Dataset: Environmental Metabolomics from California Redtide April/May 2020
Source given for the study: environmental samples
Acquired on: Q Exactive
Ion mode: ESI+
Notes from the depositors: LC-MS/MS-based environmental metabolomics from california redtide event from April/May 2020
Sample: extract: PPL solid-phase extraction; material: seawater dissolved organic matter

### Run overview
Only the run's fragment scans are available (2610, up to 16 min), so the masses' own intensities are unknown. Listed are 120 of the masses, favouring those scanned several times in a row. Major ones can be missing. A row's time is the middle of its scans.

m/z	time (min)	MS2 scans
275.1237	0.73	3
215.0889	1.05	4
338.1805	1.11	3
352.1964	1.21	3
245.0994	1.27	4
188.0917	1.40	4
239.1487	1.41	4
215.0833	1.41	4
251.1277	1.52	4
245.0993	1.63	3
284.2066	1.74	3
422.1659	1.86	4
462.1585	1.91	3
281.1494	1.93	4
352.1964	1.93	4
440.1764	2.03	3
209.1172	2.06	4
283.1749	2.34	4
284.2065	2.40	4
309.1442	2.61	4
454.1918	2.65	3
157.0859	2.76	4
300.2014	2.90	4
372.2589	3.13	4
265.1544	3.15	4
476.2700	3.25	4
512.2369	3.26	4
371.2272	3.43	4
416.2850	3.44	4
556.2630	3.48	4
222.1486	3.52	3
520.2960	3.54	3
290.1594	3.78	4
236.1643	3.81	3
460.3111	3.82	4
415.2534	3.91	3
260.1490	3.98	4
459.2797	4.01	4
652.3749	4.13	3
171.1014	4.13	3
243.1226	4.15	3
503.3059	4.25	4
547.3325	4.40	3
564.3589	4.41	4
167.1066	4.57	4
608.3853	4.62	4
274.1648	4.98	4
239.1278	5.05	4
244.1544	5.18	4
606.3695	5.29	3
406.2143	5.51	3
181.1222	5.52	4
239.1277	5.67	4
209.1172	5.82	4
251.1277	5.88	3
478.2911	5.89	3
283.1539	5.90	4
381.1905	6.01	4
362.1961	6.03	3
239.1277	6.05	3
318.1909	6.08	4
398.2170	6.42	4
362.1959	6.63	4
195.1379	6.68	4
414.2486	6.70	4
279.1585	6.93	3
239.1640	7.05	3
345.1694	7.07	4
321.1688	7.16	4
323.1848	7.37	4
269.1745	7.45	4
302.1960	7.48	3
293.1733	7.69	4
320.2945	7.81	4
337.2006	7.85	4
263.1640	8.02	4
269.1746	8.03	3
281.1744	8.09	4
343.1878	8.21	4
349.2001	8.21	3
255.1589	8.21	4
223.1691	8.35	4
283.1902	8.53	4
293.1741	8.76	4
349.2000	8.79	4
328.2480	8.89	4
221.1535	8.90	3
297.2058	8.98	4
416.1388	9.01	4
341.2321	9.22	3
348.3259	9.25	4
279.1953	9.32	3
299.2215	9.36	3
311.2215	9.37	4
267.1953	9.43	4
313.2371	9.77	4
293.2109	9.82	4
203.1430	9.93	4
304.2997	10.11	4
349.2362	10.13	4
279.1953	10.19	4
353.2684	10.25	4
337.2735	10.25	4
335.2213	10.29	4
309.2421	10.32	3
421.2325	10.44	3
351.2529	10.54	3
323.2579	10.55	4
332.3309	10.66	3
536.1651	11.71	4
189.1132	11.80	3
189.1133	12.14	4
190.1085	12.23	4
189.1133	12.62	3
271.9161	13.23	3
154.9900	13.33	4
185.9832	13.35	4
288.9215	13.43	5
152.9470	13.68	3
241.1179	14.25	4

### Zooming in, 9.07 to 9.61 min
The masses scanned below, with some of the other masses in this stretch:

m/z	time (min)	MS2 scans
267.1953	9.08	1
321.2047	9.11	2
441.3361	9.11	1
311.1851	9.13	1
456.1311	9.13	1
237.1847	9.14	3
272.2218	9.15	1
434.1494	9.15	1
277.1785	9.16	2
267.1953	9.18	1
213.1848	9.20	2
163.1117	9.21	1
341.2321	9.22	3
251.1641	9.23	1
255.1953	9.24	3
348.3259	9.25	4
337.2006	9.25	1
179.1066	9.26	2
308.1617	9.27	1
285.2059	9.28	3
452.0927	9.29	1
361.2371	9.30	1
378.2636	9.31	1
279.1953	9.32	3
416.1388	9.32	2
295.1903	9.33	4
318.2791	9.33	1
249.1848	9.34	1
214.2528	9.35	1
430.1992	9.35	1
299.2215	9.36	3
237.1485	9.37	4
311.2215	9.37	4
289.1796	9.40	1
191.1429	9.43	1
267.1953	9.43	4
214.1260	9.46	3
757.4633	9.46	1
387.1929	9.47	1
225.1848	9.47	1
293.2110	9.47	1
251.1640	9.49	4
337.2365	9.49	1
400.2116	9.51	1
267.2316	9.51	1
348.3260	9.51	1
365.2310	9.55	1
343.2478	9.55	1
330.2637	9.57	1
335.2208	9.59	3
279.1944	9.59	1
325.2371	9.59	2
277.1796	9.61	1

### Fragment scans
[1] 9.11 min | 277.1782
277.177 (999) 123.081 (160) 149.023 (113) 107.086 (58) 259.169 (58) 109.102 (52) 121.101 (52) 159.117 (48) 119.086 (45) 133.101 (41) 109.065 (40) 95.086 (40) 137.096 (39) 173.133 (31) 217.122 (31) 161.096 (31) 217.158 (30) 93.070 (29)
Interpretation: Precursor loses H2O to 259.169, C2H4O2 to 217.158. Ion formula probably C15H26NaO3+. Another ion of the same compound would help confirm this. Estimated probability 0.67.

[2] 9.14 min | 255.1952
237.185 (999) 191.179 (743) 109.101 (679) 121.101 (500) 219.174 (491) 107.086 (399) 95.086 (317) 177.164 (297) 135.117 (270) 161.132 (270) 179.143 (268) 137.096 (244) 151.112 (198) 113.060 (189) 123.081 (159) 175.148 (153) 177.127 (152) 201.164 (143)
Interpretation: Precursor loses H2O to 237.185, 2 H2O to 219.174, 3 H2O to 201.164, CH2O2 + H2O to 191.179. The ion is C15H27O3+. Estimated probability 1.00.

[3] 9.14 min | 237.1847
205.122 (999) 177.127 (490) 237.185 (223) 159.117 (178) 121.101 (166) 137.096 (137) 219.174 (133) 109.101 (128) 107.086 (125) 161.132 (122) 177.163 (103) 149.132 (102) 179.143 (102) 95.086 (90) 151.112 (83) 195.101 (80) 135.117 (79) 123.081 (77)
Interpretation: Precursor loses H2O to 219.174, C2H4O2 to 177.163. The ion is C15H25O2+. Estimated probability 1.00.

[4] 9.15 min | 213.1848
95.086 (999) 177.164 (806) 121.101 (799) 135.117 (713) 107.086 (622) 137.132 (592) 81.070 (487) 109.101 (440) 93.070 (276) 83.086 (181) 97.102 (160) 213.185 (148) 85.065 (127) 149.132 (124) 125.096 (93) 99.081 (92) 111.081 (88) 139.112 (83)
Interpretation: Likely formula C13H24O2 ([M+H]+, ion C13H25O2+). Estimated probability 0.88.

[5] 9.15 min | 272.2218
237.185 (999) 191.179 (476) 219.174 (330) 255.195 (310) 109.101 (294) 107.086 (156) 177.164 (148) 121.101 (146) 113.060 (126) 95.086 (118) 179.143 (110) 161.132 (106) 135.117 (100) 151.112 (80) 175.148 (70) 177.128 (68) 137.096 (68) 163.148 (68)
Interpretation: Likely formula C15H26O3 ([M+NH4]+, ion C15H30NO3+). Estimated probability 0.98.

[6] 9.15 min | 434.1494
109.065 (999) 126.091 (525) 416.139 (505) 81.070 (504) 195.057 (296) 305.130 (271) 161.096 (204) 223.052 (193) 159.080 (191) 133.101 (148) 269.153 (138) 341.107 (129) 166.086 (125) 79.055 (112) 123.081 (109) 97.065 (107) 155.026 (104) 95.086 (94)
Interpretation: Likely formula C20H29Cl2NO5 ([M+H]+, ion C20H30Cl2NO5+). Estimated probability 0.89.

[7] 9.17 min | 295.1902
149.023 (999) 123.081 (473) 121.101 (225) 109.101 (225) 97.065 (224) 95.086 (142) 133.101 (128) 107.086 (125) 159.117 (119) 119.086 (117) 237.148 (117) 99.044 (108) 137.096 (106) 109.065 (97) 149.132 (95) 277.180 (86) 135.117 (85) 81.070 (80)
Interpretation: The ion is C17H27O4+. Estimated probability 0.99.

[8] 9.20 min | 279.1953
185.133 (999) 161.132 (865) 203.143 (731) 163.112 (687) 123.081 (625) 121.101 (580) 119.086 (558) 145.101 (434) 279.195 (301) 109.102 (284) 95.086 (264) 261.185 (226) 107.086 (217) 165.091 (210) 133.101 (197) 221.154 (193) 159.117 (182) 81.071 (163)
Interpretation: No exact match. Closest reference: Damsin, C=C1C(=O)OC2C1CCC(C)C1CCC(=O)C12C ([M+H]+ 249.1485), shifted by +30.0470 (+C2H6). Formula C17H26O3, [M+H]+. The scaffold is a hypothesis.

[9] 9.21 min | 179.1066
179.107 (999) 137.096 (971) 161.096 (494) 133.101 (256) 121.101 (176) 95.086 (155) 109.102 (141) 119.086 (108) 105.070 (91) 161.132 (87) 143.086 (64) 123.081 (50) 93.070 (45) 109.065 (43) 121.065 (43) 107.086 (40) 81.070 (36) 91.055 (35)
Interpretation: The ion is C11H15O2+. Estimated probability 1.00.

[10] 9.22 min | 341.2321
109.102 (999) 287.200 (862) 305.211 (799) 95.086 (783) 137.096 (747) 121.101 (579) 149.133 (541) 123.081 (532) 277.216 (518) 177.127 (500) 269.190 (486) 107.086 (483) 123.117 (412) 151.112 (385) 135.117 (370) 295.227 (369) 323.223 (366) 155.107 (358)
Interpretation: The ion is C19H33O5+. Estimated probability 0.99.

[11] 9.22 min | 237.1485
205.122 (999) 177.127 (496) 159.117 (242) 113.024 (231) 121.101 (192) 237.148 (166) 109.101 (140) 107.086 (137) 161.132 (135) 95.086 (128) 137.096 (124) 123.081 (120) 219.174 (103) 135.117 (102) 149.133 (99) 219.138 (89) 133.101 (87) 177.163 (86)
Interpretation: The ion is C14H21O3+. Estimated probability 1.00.

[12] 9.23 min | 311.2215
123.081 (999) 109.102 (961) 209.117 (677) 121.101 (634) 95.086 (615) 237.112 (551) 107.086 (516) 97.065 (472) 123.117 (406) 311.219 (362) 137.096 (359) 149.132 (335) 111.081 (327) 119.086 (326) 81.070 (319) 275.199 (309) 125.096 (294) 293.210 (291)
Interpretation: The ion is C18H31O4+. Estimated probability 1.00.

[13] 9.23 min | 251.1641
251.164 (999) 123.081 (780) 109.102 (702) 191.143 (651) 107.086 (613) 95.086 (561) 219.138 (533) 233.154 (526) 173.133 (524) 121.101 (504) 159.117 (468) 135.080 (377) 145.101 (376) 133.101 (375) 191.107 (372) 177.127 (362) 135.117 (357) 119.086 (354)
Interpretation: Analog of alpha-Cyperone (C=C(C)C1C=C2C(C)C(=O)CCC2(C)CC1); mass difference +31.9898, +O2. That gives C15H22O3 ([M+H]+). The link is tentative.

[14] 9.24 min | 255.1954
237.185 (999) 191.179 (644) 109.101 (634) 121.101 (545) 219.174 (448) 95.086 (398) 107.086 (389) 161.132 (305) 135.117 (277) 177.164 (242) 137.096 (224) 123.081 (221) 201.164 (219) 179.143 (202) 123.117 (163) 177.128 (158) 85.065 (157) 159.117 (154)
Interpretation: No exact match. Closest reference: FA 18:2;O ([M+H]+ 297.2424), shifted by -42.0470 (-C3H6). Formula C15H26O3, [M+H]+. Probably C3H6 fewer (shorter chain); the site is not known. The formula is firmer than the structure.

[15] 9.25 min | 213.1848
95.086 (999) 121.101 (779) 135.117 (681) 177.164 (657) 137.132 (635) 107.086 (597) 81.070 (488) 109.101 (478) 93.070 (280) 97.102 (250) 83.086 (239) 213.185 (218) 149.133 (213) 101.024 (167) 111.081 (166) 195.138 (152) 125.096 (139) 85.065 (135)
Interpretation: Likely formula C13H24O2 ([M+H]+, ion C13H25O2+). Estimated probability 0.90.

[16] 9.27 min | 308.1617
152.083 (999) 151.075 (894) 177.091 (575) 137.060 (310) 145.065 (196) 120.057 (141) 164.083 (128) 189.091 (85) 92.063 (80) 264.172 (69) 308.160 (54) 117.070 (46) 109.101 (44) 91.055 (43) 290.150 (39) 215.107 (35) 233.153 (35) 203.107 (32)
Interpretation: Fragments with one fitting formula: 145.065 C10H9O+. Tentative formulas, best first: C13H27NO5P+ 0.14.

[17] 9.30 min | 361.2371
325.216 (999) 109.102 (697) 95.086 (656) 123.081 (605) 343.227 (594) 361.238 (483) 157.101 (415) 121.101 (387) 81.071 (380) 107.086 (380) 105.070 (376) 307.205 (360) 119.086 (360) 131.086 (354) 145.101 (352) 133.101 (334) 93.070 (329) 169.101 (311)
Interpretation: Precursor loses H2O to 343.227, 3 H2O to 307.205. The ion is C22H33O4+. Estimated probability 1.00.

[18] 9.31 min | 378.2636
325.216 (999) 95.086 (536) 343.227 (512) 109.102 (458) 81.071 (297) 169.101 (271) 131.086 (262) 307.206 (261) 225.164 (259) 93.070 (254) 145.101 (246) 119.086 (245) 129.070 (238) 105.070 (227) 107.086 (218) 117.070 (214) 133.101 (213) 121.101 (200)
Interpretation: Precursor loses H2O + NH3 to 343.227. The ion is C22H36NO4+. Estimated probability 1.00.

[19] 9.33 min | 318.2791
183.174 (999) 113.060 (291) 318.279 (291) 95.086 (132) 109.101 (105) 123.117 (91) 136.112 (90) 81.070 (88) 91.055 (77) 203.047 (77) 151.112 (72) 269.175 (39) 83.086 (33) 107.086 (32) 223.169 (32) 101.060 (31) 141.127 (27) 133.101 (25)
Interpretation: The ion is C21H36NO+. Estimated probability 0.97.

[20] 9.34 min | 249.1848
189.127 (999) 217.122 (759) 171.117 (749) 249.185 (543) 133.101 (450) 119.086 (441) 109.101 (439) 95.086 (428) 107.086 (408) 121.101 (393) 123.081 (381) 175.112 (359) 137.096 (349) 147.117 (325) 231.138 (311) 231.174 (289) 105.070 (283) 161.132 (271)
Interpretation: The ion is C16H25O2+. Estimated probability 1.00.

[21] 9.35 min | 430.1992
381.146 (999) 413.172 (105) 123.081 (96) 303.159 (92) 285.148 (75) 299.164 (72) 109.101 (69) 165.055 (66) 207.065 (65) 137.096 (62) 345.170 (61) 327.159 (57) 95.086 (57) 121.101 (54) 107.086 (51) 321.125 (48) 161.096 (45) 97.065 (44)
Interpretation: Fragments with one fitting formula: 109.101 C8H13+, 107.086 C8H11+, 95.086 C7H11+.

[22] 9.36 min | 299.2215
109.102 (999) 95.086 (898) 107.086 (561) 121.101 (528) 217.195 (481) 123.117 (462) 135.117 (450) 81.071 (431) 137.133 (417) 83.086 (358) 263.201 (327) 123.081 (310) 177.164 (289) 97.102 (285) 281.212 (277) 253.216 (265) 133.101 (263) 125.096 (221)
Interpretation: Likely formula C17H30O4 ([M+H]+, ion C17H31O4+). Estimated probability 0.85.

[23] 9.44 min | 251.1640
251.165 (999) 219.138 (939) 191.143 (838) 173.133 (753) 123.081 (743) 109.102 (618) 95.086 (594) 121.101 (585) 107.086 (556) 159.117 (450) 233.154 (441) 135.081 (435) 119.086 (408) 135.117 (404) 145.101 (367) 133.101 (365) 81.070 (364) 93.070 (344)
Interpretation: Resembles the [M+H-2H2O]+ spectrum of 5-hydroxyculmorin (CC1(C)C(O)CCC2(C)C3C(O)CC2(C)C(O)C31, m/z 219.1743); the precursor differs by +O2. That gives C15H23O3+. The scaffold is a hypothesis.

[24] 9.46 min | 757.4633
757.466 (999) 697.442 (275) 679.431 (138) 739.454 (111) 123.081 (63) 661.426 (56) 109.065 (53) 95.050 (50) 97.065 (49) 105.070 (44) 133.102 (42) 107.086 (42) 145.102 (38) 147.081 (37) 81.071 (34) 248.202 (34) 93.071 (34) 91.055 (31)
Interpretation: Precursor loses H2O to 739.454. Likely formula C42H64N2O10 ([M+H]+, ion C42H65N2O10+). Estimated probability 0.72.

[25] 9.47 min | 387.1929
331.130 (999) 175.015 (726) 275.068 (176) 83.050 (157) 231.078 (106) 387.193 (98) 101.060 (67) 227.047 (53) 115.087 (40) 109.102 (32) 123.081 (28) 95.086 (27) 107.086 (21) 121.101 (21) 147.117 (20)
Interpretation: Ion formula probably C21H27N2O5+. Estimated probability 0.75.

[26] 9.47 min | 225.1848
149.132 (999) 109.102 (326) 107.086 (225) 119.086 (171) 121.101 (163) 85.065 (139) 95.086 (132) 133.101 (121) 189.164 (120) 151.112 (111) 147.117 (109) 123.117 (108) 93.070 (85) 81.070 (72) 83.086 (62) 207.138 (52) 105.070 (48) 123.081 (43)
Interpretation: Likely formula C14H24O2 ([M+H]+, ion C14H25O2+). Estimated probability 0.74.

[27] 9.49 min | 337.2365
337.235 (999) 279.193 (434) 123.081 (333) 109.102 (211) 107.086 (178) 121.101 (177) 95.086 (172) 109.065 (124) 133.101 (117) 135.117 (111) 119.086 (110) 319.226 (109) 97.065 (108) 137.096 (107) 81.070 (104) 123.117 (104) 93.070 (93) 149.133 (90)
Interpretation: Precursor loses H2O to 319.226. Fragments with one fitting formula: 135.117 C10H15+, 109.102 C8H13+, 109.065 C7H9O+, 107.086 C8H11+, 95.086 C7H11+.

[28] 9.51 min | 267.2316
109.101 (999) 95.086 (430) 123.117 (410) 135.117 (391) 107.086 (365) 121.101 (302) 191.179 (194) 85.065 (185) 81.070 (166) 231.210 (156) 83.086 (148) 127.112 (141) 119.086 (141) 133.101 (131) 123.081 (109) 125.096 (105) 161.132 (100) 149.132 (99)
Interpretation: Precursor loses 2 H2O to 231.210. Likely formula C17H30O2 ([M+H]+, ion C17H31O2+). Estimated probability 0.80.

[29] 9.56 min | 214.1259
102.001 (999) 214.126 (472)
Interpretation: [M+H]+ of C11H19NOS, probably Octhilinone, CCCCCCCCn1sccc1=O. A better scan would help confirm this. Estimated probability 0.88.
Structure candidates for C11H19NOS [M+H]+, most likely first:
Octhilinone, CCCCCCCCn1sccc1=O: 0.88
not listed: 0.12

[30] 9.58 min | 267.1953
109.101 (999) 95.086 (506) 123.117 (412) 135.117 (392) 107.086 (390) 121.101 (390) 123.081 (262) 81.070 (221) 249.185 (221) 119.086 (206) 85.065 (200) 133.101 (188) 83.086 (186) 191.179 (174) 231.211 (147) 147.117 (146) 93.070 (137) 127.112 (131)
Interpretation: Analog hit: 5-hydroxyculmorin | CC1(C)C(O)CCC2(C)C3C(O)CC2(C)C(O)C31 | [M+H-H2O]+ | delta +30.0106 | +CH2O. That gives C16H27O3+. The scaffold is a hypothesis.

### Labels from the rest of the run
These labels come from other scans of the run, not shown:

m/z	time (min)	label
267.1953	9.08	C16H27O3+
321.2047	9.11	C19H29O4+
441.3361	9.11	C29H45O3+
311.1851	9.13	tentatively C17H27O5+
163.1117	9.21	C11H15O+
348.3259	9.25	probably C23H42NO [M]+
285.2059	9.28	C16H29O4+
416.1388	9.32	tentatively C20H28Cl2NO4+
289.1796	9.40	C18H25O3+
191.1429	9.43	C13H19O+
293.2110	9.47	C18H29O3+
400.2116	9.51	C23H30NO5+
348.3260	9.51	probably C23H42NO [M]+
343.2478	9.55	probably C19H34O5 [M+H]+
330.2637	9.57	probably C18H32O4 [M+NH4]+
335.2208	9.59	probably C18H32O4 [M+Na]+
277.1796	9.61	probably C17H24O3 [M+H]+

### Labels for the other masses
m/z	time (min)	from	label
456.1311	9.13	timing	probably [M+Na]+ of the molecule that gives 434.1494 (C20H29Cl2NO5)
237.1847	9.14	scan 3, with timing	probably [M+H-H2O]+ of the molecule that gives 272.2218 (C15H26O3)
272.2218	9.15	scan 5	probably C15H26O3 [M+NH4]+
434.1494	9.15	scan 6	probably C20H29Cl2NO5 [M+H]+
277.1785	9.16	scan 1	tentatively C15H26NaO3+
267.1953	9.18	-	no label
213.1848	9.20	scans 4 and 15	probably C13H24O2 [M+H]+
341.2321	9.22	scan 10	C19H33O5+
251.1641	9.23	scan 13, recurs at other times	probably C15H22O3 [M+H]+ (perhaps background, or a peak's tail)
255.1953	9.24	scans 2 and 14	probably C15H26O3 [M+H]+
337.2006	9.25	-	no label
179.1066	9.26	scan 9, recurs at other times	C11H15O2+ (perhaps background, or a peak's tail)
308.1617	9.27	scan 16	no label
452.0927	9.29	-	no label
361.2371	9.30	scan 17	C22H33O4+
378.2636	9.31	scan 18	C22H36NO4+
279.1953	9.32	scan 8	probably C17H26O3 [M+H]+
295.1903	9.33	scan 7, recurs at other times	C17H27O4+ (perhaps background, or a peak's tail)
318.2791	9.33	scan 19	C21H36NO+
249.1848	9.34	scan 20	C16H25O2+
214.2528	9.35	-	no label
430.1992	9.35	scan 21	no label
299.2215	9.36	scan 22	probably C17H30O4 [M+H]+
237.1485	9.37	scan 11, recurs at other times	C14H21O3+ (perhaps background, or a peak's tail)
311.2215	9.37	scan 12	C18H31O4+
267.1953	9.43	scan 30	C16H27O3+
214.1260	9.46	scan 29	likely Octhilinone, C11H19NOS [M+H]+, usually a lab contaminant
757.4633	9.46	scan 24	probably C42H64N2O10 [M+H]+
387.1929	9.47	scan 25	tentatively C21H27N2O5+
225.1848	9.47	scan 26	probably C14H24O2 [M+H]+
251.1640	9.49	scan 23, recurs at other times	C15H23O3+ (perhaps background, or a peak's tail)
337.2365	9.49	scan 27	no label
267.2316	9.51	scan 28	probably C17H30O2 [M+H]+
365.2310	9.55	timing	probably [M+Na]+ of the molecule that gives 343.2478 (C19H34O5)
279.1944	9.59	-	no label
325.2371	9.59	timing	probably [M+H-H2O]+ of the molecule that gives 343.2478 (C19H34O5)

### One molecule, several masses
- At 9.15 min, 2 masses probably come from one molecule, C15H26O3: 272.2218 [M+NH4]+ and 237.1847 [M+H-H2O]+.
- At 9.15 min, 2 masses probably come from one molecule, C20H29Cl2NO5: 434.1494 [M+H]+ and 456.1311 [M+Na]+.
- At 9.55 min, 3 masses probably come from one molecule, C19H34O5: 343.2478 [M+H]+, 365.2310 [M+Na]+ and 325.2371 [M+H-H2O]+.